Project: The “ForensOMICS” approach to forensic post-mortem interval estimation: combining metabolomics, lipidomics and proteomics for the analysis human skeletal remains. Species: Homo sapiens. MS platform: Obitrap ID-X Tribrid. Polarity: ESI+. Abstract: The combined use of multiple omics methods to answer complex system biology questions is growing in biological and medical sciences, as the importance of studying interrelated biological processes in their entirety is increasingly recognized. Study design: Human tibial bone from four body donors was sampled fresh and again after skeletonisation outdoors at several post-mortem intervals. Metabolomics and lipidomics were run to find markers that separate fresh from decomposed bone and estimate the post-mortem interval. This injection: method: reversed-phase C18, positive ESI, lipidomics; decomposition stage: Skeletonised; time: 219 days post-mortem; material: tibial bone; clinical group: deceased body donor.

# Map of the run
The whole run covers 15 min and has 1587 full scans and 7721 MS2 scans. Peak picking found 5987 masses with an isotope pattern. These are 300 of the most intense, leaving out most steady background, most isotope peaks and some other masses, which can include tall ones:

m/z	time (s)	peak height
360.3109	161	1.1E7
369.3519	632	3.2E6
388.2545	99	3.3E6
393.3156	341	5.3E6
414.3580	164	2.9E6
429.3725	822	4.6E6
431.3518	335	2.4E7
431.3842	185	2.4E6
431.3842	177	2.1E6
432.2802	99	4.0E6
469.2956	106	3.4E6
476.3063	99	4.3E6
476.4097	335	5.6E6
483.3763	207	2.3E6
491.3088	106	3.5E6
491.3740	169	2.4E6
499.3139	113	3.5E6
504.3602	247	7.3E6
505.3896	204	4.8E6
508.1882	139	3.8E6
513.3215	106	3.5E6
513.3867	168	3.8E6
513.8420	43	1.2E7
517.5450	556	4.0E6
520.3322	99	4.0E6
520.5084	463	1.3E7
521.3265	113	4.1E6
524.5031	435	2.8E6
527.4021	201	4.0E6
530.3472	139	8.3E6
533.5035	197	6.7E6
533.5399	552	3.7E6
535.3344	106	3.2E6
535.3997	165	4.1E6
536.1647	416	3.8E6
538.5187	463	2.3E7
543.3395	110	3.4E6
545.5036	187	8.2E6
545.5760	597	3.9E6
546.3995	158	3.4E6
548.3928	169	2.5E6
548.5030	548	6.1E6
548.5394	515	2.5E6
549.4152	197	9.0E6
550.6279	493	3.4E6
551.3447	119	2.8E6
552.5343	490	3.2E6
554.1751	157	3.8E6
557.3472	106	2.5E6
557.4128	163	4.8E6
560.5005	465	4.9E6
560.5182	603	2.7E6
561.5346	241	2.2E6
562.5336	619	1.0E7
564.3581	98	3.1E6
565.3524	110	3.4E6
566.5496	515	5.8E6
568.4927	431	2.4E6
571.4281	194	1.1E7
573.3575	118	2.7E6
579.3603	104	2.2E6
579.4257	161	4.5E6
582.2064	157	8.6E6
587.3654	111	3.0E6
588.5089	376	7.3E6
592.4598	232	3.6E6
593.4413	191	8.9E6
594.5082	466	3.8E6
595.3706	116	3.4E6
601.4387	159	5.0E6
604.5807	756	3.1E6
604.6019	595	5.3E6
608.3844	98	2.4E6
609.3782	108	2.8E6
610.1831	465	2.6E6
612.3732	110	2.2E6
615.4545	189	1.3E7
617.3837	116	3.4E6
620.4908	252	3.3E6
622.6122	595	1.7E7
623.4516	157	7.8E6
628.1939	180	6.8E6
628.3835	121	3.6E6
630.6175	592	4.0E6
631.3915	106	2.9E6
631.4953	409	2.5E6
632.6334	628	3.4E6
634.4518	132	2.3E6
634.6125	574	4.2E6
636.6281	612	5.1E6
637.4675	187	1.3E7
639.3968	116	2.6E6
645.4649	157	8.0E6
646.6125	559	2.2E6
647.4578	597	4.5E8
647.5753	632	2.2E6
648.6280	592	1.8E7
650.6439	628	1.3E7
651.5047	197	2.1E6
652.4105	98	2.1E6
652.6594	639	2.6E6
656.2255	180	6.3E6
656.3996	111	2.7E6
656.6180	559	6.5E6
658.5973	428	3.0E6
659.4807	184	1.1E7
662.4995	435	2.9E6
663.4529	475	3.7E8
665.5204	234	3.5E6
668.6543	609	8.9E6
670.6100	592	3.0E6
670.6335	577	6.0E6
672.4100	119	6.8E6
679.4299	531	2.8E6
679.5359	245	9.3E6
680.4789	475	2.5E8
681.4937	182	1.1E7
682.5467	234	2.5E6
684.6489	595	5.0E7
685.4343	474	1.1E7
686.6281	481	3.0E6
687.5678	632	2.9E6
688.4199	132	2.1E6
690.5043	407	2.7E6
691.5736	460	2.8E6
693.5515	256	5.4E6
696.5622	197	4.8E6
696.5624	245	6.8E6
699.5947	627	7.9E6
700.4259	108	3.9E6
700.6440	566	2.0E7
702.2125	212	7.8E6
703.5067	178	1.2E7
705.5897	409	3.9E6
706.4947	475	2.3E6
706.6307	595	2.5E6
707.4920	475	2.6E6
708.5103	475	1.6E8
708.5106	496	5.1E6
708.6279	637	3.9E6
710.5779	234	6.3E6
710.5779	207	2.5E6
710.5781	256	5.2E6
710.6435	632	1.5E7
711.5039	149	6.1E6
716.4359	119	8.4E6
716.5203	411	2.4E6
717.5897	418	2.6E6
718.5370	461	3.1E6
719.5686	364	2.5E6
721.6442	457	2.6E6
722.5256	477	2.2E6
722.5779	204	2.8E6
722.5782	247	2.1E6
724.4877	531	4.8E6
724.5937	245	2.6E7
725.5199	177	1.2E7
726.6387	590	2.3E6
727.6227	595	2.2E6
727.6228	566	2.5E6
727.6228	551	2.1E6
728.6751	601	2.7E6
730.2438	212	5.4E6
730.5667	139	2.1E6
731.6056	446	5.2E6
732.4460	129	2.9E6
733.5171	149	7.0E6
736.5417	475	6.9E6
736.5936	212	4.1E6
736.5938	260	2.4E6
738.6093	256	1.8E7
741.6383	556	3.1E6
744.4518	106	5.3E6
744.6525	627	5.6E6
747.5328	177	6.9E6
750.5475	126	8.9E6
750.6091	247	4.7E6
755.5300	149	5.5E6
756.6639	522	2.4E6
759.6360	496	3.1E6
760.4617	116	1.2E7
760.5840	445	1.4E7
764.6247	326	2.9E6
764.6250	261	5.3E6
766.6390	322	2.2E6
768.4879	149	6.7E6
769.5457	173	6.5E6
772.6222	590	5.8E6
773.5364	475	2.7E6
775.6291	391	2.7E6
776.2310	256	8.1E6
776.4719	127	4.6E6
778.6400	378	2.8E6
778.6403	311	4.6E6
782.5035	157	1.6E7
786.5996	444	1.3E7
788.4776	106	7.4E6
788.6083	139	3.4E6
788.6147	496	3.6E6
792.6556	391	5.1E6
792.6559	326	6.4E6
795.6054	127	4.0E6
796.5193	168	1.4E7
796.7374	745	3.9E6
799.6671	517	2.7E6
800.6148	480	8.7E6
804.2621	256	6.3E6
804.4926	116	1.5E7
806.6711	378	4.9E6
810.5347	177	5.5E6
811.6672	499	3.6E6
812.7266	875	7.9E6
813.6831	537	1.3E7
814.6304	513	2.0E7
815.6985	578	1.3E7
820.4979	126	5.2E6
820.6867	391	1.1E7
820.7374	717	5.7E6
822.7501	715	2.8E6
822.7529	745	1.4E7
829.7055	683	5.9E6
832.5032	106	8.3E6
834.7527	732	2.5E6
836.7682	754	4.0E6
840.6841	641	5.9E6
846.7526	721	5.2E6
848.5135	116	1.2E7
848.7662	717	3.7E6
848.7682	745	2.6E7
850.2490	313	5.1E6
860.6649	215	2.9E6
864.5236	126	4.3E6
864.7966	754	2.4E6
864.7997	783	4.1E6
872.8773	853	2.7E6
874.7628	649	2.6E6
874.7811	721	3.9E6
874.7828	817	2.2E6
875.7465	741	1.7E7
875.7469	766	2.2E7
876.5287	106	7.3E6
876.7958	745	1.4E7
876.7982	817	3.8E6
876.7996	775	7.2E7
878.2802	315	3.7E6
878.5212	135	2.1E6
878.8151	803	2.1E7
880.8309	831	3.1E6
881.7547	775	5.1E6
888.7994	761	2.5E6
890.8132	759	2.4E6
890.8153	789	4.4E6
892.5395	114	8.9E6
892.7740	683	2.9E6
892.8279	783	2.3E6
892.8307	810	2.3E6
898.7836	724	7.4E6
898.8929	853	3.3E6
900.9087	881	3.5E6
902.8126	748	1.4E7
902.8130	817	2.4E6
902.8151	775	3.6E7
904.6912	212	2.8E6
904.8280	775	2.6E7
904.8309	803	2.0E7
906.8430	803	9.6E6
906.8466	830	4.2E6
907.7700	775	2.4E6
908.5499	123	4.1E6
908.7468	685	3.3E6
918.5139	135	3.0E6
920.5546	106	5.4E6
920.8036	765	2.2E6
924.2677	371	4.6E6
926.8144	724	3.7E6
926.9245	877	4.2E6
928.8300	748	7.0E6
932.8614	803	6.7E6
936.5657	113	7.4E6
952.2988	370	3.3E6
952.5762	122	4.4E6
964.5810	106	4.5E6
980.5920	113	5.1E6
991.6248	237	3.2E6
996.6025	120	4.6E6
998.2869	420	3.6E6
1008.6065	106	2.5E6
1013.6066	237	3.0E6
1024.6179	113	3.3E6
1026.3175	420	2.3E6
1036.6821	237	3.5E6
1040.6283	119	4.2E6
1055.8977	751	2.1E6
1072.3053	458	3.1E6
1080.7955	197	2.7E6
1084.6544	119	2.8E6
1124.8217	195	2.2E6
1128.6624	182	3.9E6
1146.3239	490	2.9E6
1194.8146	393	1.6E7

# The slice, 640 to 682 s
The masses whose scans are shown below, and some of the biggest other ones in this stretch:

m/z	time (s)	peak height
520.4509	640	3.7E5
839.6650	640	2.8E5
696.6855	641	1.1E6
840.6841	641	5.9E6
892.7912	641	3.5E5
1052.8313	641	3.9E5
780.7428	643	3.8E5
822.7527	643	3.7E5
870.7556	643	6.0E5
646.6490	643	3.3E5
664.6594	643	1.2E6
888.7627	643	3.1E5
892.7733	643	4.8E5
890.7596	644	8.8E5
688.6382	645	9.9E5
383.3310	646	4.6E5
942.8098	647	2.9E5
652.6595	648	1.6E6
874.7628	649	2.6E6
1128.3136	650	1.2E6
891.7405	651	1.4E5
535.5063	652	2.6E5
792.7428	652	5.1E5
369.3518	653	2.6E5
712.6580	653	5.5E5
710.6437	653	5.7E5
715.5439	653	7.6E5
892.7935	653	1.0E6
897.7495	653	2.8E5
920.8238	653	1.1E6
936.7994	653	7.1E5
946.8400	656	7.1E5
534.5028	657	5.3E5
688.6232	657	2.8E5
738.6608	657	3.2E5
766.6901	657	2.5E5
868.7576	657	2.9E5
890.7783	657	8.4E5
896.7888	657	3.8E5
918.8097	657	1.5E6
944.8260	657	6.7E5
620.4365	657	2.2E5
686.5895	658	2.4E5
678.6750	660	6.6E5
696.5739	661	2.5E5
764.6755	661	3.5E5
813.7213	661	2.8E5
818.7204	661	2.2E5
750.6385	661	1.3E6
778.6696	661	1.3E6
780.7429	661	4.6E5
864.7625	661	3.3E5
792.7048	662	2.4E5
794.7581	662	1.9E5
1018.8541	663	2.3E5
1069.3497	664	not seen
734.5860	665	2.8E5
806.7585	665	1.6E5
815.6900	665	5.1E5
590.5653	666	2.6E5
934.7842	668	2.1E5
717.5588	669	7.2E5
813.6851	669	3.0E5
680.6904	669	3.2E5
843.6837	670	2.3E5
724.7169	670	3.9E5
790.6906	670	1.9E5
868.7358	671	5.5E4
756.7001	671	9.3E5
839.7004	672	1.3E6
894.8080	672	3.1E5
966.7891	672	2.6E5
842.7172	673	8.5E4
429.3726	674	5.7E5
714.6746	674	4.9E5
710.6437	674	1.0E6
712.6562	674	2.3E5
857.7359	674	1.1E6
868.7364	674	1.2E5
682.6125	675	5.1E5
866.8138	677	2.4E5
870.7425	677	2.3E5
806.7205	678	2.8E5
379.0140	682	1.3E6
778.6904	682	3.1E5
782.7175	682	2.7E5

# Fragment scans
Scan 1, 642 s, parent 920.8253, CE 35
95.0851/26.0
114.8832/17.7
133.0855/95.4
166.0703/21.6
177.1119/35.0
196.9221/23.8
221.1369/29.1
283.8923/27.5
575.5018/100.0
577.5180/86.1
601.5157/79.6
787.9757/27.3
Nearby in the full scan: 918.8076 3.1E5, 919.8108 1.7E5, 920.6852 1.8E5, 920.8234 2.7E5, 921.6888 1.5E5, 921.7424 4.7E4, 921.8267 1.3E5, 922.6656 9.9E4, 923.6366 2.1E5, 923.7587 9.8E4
Low-mass fragments fit 95.0851 C7H11+. No formula scored well. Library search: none.

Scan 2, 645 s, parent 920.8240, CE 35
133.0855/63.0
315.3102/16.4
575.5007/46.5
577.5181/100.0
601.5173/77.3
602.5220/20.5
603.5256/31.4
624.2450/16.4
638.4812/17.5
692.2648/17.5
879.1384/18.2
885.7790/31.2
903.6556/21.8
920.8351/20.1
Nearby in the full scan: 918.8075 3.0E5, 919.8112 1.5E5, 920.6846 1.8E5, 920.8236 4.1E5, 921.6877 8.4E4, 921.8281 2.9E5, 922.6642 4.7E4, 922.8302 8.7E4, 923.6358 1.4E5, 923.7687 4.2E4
No formula scored well. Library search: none.

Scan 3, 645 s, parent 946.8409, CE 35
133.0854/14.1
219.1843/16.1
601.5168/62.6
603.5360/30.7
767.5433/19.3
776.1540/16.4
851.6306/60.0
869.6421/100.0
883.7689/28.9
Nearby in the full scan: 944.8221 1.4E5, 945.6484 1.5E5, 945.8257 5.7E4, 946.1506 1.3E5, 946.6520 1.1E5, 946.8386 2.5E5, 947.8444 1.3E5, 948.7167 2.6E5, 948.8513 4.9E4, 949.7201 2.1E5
Best ion formula, uncertain: C59H112NO7+. This scan alone may not settle the call. Some main peaks are unassigned, so the spectrum may be mixed.

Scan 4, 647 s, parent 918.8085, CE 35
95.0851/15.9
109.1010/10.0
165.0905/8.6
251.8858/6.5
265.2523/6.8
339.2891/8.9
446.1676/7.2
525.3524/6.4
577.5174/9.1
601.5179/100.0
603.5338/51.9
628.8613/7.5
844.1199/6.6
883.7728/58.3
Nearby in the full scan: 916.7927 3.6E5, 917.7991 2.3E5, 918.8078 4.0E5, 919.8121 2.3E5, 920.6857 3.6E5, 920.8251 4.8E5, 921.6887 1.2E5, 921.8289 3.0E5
Precursor loses H2O + NH3 to 883.7728. C57H108NO7+; most likely C57H104O7 as [M+NH4]+. No structure assigned. Likely class: Glycerolipids.

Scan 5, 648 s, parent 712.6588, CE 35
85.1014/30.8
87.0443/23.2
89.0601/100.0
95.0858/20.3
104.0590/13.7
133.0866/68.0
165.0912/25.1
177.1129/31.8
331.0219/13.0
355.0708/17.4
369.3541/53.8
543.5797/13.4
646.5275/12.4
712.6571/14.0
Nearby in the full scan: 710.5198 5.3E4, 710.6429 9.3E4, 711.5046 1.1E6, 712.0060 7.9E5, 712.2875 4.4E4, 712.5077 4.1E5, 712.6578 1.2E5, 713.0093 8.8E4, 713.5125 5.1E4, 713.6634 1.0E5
Low-mass fragments fit 165.0912 C10H13O2+, 95.0858 C7H11+, 89.0601 C4H9O2+, 87.0443 C4H7O2+, 85.1014 C6H13+. Commonly read as 89.0601 (polyethylene glycol unit), though other structures fit. No formula scored well. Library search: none. The spectrum may be mixed.

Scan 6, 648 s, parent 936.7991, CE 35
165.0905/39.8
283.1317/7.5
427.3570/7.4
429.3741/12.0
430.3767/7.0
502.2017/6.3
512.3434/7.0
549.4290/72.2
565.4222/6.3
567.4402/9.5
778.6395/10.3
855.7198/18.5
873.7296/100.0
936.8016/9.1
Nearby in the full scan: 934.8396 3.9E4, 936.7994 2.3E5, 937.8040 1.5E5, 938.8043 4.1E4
Best ion formula, uncertain: C60H106NO6+.

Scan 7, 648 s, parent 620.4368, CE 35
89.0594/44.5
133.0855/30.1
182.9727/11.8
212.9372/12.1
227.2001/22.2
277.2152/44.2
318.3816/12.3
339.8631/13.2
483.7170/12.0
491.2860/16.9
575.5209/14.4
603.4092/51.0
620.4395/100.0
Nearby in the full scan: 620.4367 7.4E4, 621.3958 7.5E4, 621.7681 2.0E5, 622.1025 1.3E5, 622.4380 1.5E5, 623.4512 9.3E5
Precursor loses NH3 to 603.4092. Low-mass fragments fit 89.0594 C4H9O2+. Commonly read as 89.0594 (polyethylene glycol unit), though other structures fit. No formula scored well. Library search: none.

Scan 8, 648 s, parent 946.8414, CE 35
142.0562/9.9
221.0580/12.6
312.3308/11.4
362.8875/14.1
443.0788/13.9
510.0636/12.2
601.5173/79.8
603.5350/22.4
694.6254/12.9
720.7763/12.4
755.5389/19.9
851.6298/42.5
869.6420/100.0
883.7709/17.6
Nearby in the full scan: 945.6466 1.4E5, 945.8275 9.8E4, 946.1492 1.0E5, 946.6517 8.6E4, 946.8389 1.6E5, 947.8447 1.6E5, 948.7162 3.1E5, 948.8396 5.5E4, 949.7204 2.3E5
Best ion formula, uncertain: C59H112NO7+. This scan alone may not settle the call. Some main peaks are unassigned, so the spectrum may be mixed.

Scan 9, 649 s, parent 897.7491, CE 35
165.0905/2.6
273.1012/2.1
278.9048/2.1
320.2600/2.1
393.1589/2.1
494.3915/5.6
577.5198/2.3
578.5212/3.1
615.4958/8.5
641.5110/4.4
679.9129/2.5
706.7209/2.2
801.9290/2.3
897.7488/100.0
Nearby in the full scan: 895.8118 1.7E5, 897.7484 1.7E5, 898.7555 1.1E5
Best ion formula, uncertain: C55H102NaO7+.

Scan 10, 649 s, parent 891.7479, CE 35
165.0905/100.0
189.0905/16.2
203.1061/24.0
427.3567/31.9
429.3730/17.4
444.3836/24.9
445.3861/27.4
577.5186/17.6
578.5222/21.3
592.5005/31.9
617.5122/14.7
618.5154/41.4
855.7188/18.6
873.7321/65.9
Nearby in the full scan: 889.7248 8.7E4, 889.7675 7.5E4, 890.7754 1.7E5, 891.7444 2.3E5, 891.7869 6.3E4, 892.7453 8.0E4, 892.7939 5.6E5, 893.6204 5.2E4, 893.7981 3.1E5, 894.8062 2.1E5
No formula scored well. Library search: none.

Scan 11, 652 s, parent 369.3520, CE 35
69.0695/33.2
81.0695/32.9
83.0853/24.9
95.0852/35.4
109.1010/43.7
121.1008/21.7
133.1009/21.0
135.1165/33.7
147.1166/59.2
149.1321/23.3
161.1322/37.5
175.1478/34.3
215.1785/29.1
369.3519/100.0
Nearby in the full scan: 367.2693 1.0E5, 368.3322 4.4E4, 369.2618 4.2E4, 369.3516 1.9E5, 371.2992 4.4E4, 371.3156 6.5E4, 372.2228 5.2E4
Ion formula C27H45+; adduct and structure open. Likely class: Steroids and steroid derivatives. May be an in-source fragment.

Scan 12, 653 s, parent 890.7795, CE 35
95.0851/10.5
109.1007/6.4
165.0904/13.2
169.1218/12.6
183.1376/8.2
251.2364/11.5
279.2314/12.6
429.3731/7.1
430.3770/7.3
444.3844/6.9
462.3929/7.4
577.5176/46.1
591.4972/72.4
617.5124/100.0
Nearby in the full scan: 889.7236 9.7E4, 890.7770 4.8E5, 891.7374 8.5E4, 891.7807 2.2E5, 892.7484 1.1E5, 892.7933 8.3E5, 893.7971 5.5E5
C55H104NO7+; most likely C55H100O7 as [M+NH4]+. No structure assigned. Likely class: Glycerolipids.

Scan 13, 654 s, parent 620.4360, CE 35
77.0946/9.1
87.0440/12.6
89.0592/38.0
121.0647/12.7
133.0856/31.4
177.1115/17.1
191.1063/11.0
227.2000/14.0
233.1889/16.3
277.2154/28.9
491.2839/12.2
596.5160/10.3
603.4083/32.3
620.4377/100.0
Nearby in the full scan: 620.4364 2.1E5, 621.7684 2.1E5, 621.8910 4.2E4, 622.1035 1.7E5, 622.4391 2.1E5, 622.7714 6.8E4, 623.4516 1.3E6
Ion formula C32H62NO10+; adduct and structure open.

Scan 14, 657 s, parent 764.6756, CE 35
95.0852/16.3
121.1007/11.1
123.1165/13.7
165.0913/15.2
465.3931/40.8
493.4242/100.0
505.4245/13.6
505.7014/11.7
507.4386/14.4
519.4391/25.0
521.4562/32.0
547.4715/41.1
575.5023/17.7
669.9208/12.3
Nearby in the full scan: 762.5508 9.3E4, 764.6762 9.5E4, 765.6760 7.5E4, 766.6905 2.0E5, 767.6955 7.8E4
Level 3: TG 44:2 | C47H86O6 | [M+NH4]+. Sum composition; the individual chains are not resolved.

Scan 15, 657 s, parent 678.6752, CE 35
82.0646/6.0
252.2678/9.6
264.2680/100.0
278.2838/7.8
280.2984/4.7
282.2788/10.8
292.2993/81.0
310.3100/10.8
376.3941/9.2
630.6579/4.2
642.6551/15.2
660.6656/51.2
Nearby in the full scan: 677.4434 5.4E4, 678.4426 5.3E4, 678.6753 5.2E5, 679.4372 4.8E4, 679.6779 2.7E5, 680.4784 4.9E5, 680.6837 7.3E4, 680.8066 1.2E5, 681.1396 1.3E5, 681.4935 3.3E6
ceramide; Cer 44:1;O2; C44H87NO3; [M+H]+.

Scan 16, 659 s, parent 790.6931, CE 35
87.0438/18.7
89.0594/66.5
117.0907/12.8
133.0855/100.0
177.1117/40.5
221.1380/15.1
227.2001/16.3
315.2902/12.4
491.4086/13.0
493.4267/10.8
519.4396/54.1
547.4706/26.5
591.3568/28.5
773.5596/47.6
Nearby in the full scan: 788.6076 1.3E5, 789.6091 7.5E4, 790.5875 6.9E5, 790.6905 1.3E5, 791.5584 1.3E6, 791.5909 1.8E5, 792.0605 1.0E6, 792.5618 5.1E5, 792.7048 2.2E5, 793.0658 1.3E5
Best ion formula, uncertain: C49H92NO6+.

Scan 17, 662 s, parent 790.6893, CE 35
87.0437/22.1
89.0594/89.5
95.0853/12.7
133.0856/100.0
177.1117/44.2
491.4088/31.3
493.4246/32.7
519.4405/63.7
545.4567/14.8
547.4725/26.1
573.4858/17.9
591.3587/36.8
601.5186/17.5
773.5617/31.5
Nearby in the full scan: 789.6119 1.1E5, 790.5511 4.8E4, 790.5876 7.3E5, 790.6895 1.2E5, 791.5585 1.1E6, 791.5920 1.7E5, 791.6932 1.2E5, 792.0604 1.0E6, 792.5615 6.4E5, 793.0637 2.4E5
Best ion formula, uncertain: C49H92NO6+.

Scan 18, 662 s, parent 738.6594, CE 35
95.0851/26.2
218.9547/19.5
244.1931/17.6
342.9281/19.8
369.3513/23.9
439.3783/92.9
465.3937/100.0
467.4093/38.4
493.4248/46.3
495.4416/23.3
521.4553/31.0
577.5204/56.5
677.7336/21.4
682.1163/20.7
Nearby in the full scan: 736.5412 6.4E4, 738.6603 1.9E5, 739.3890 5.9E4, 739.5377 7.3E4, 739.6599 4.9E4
[M+NH4]+ of TG 42:1, C45H84O6 (rule-based lipid annotation). Only the total of carbons and double bonds is known.

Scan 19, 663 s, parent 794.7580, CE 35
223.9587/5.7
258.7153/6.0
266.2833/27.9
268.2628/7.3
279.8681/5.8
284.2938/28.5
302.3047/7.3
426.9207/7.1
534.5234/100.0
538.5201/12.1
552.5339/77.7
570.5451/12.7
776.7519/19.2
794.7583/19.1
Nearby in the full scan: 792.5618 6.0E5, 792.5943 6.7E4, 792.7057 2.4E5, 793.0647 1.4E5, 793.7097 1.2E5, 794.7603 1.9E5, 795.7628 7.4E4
Assigned product ions: 552.5339 C35H70NO3+, 534.5234 C35H68NO2+, 284.2938 C18H38NO+, 266.2833 C18H36N+. C50H100NO5+; most likely C50H99NO5 as [M+H]+. No structure assigned. Likely class: Fatty Acyls.

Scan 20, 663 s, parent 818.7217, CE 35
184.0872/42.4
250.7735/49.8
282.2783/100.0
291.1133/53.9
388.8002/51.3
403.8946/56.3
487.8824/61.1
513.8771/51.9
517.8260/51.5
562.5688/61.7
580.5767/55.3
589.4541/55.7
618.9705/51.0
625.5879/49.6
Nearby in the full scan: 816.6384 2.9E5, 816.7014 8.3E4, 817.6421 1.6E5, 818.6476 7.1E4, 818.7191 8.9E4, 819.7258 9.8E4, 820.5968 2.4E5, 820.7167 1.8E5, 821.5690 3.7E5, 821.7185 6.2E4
Peaks explained: 625.5879 C43H77O2+, 282.2783 C18H36NO+. Best ion formula, uncertain: C51H96NO6+. Some main peaks are unassigned, so the spectrum may be mixed.

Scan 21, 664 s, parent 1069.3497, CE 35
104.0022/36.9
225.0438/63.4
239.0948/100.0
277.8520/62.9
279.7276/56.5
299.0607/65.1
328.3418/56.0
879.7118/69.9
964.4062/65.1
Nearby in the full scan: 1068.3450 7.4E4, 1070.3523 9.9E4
Reads as siloxane background ion. This scan alone may not settle the call.

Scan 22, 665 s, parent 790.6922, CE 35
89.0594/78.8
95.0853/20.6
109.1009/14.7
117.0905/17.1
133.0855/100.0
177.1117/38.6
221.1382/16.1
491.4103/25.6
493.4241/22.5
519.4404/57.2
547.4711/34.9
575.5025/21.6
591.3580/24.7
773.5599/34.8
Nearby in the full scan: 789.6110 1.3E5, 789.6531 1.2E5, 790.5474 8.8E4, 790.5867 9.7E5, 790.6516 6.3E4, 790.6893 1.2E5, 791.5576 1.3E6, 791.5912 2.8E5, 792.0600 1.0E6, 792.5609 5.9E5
Best ion formula, uncertain: C49H92NO6+.

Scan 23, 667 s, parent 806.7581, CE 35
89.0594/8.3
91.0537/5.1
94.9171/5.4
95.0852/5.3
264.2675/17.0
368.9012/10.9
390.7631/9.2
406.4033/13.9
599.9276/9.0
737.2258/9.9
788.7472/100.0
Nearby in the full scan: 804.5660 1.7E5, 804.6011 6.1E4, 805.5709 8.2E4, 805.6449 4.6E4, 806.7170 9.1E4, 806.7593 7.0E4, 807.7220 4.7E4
Precursor loses H2O to 788.7472. C51H100NO5+; most likely C51H99NO5 as [M+H]+. No structure assigned. The spectrum may be mixed.
Possible structures for C51H99NO5 [M+H]+ (probability): 0.11 CCCCCCCCCCCCCCCCCCCCCC(=O)OCCCCCCC=CCCCC(=O)NC(CO)C(O)CCCCCCCCCCCCCC; 0.09 CCCCCCCCCCCCCCCCCCCCC(=O)OCCCCCCC=CCCCC(=O)NC(CO)C(O)CCCCCCCCCCCCCCC; 0.09 CCCCCCCCCCCCCCCCCCCC(=O)OCCCCCCC=CCCCC(=O)NC(CO)C(O)CCCCCCCCCCCCCCCC; 0.05 CCCCCCCCCCCCCCCCCCC(=O)OCCCCCCC=CCCCC(=O)NC(CO)C(O)CCCCCCCCCCCCCCCCC; 0.04 CCCCCCCCCCCCCCCCCCCCCC(=O)OCCCCCC=CCCCCCCCC(=O)NC(CO)C(O)CCCCCCCCCCC; 0.62 other

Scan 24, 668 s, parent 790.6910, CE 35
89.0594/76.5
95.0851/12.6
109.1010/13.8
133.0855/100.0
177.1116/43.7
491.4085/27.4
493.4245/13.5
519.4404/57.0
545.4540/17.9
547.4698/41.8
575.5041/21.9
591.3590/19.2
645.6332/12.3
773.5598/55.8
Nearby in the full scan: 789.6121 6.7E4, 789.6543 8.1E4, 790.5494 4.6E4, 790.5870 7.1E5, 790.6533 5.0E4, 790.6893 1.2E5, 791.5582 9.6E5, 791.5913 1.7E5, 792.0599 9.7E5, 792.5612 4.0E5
Best ion formula, uncertain: C49H92NO6+.

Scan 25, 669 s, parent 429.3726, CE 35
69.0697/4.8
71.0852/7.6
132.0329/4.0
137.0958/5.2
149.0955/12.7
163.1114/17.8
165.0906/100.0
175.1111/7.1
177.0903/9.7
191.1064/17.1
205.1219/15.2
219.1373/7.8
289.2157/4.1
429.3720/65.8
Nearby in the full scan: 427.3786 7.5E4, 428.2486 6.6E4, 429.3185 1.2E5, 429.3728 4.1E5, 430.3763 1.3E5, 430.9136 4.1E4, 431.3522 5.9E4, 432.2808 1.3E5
Ion formula C29H49O2+; adduct and structure open. Likely class: Prenol lipids.

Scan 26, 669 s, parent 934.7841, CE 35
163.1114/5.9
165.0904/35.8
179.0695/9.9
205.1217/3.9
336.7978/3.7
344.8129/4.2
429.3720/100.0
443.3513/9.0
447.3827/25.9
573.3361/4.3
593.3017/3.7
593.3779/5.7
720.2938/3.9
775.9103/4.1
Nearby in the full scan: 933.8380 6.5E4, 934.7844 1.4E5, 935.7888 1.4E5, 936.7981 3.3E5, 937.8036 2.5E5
Tentatively Cc1c(C)c2c(c(C)c1O)CC(CC(=O)OC1Cc3c(C)c(O)c(C)c(C)c3OC1(C)CCCC(C)CCCC(C)CCCC(C)C)C(C)(CCCC(C)CCCC(C)CCCC(C)C)O2 or a related isomer (C60H100O6, [M+NH4]+). Likely class: Prenol lipids.
Possible structures for C60H100O6 [M+NH4]+ (probability): 0.30 Cc1c(C)c2c(c(C)c1O)CC(CC(=O)OC1Cc3c(C)c(O)c(C)c(C)c3OC1(C)CCCC(C)CCCC(C)CCCC(C)C)C(C)(CCCC(C)CCCC(C)CCCC(C)C)O2; 0.70 other

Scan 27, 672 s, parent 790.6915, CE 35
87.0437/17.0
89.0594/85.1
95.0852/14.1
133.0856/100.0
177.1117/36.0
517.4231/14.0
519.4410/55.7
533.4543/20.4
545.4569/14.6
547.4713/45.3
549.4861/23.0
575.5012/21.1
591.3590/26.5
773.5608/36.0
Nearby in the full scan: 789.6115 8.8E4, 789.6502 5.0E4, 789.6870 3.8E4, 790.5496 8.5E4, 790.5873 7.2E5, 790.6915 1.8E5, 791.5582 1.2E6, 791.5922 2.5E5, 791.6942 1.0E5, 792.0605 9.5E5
Best ion formula, uncertain: C49H92NO6+.

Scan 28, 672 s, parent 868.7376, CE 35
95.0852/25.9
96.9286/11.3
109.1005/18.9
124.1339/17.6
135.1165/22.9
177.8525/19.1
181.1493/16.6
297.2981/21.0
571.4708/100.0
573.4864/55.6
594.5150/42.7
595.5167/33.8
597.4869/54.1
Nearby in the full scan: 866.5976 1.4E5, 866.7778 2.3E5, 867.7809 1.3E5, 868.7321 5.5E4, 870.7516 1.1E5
Peaks explained: 597.4869 C39H65O4+, 573.4864 C37H65O4+, 571.4708 C37H63O4+. Ion formula C55H98NO6+; adduct and structure open.

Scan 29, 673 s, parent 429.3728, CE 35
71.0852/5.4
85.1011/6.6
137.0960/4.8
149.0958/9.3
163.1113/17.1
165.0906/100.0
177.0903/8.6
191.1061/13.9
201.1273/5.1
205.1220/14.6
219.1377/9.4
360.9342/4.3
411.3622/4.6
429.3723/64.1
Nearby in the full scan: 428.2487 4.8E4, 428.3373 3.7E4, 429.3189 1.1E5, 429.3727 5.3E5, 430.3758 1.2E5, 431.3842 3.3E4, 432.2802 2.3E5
Fragments: 219.1377 C14H19O2+, 205.1220 C13H17O2+, 191.1061 C12H15O2+, 165.0906 C10H13O2+, 163.1113 C11H15O+, 149.0958 C10H13O+. Ion formula C29H49O2+; adduct and structure open.

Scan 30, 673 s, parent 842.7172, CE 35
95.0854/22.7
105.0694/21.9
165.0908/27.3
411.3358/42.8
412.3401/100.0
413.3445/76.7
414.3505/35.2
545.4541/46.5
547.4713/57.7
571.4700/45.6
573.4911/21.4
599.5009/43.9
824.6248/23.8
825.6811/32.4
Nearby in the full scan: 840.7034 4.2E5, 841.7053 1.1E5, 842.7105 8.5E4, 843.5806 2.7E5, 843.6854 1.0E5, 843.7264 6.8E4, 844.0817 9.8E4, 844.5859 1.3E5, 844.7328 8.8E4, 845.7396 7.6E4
Low-mass fragments fit 165.0908 C10H13O2+, 105.0694 C8H9+, 95.0854 C7H11+. No formula scored well. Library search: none.

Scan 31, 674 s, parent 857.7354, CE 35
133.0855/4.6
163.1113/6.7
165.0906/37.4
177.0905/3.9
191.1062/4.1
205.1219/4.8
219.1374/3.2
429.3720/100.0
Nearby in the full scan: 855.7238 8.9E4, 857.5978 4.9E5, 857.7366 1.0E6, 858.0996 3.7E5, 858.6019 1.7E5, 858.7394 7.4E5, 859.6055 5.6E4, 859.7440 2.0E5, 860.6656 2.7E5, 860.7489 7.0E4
Best ion formula, uncertain: C58H97O4+. This ion alone may not settle the call.

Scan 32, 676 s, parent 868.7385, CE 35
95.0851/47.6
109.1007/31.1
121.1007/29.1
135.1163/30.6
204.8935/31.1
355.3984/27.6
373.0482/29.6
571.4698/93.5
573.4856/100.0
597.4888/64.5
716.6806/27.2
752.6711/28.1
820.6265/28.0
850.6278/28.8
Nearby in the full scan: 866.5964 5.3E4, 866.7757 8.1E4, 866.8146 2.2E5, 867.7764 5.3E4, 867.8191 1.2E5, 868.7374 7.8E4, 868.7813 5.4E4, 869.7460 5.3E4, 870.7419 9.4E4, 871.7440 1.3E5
Ion formula C55H98NO6+; adduct and structure open. Likely class: Glycerolipids.

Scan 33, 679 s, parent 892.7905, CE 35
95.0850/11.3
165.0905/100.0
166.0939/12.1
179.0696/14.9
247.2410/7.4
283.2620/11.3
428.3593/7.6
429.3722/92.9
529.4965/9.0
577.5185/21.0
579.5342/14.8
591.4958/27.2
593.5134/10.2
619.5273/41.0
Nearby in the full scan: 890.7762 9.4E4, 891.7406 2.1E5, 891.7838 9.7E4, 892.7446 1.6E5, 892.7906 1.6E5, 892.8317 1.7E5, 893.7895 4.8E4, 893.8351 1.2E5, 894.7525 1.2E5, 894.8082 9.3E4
C55H106NO7+; most likely C55H102O7 as [M+NH4]+. No structure assigned. Likely class: Glycerolipids. This scan alone may not settle the call. The spectrum may be mixed.

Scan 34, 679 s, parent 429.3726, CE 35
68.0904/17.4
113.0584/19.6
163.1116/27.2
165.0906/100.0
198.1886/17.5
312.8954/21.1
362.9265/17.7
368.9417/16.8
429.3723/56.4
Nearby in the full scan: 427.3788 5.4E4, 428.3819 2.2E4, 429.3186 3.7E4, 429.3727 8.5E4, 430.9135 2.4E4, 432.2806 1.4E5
Best ion formula, uncertain: C29H49O2+. This scan alone may not settle the call.

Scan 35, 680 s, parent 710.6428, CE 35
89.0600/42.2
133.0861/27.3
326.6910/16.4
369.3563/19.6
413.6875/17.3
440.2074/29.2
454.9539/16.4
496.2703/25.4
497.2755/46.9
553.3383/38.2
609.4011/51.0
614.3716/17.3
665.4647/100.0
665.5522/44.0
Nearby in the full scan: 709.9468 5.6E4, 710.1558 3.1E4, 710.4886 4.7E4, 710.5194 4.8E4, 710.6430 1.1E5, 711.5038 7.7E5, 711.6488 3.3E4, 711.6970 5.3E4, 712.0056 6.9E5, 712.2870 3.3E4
Low-mass fragments fit 89.0600 C4H9O2+. Commonly read as 89.0600 (polyethylene glycol unit), though other structures fit. No formula scored well. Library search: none. The spectrum may be mixed.

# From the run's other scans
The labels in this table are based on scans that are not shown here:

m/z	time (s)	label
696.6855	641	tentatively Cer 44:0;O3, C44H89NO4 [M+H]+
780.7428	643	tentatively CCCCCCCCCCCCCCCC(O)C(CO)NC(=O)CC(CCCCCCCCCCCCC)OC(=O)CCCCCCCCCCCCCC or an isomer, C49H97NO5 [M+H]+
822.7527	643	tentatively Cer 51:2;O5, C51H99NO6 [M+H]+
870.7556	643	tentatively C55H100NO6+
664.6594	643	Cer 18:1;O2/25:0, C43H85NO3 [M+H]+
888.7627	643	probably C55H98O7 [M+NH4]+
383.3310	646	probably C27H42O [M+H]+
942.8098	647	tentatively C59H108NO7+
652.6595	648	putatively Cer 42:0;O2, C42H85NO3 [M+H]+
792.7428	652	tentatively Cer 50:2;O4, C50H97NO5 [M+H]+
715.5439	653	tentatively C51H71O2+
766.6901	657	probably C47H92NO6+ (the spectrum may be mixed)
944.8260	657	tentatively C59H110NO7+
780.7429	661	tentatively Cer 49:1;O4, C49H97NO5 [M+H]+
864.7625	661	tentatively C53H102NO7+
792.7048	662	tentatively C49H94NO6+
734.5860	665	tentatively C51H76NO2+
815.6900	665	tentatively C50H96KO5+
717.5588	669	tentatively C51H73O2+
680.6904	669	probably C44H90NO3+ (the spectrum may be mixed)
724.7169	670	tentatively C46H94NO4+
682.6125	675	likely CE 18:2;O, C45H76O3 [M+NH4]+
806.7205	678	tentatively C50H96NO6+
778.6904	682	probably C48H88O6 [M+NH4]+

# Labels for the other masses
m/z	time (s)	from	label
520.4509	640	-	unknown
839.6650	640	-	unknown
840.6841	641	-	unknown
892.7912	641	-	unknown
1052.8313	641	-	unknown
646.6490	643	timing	probably [M+H-H2O]+ of the molecule that gives 664.6594 (Cer 18:1;O2/25:0)
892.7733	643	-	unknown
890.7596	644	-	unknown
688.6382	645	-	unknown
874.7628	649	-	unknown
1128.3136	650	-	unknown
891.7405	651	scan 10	unknown
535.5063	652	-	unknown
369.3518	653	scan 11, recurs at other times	C27H45+ (perhaps background, or a peak's tail)
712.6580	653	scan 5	unknown
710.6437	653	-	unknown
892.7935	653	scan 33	probably C55H102O7 [M+NH4]+ (the spectrum may be mixed)
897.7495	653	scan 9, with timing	probably [M+Na]+ of the molecule that gives 892.7935 (C55H102O7)
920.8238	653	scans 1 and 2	unknown
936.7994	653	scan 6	tentatively C60H106NO6+
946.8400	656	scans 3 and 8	tentatively C59H112NO7+ (the spectrum may be mixed)
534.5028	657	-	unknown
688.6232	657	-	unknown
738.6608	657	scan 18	TG 42:1, C45H84O6 [M+NH4]+
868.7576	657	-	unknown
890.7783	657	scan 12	probably C55H100O7 [M+NH4]+
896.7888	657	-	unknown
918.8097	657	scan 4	probably C57H104O7 [M+NH4]+
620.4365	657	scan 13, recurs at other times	C32H62NO10+ (perhaps background, or a peak's tail)
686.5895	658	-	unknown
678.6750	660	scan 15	Cer 44:1;O2, C44H87NO3 [M+H]+
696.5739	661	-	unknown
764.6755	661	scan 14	TG 44:2, C47H86O6 [M+NH4]+
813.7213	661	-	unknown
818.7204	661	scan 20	tentatively C51H96NO6+ (the spectrum may be mixed)
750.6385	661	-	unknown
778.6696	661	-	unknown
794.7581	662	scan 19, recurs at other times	probably C50H99NO5 [M+H]+ (perhaps background, or a peak's tail)
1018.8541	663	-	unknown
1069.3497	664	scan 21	probably a siloxane background ion (not in the survey scan, so doubtful)
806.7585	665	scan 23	probably C51H99NO5 [M+H]+ (the spectrum may be mixed)
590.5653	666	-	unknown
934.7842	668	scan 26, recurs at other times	tentatively Cc1c(C)c2c(c(C)c1O)CC(CC(=O)OC1Cc3c(C)c(O)c(C)c(C)c3OC1(C)CCCC(C)CCCC(C)CCCC(C)C)C(C)(CCCC(C)CCCC(C)CCCC(C)C)O2 or an isomer, C60H100O6 [M+NH4]+ (perhaps background, or a peak's tail)
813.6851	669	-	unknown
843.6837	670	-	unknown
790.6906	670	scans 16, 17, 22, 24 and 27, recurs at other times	tentatively C49H92NO6+ (perhaps background, or a peak's tail)
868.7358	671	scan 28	C55H98NO6+
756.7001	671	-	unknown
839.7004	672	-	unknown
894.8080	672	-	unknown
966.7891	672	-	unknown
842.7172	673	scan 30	unknown
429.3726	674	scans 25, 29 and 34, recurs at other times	C29H49O2+ (perhaps background, or a peak's tail)
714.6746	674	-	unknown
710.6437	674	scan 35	unknown
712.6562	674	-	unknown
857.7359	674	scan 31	tentatively C58H97O4+
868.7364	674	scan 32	C55H98NO6+
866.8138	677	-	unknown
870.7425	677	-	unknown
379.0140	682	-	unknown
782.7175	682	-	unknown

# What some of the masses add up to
- At 643 s, 2 masses probably come from one molecule, Cer 18:1;O2/25:0 (C43H85NO3): 664.6594 [M+H]+ and 646.6490 [M+H-H2O]+.
- At 653 s, 2 masses probably come from one molecule, C55H102O7: 892.7935 [M+NH4]+ and 897.7495 [M+Na]+.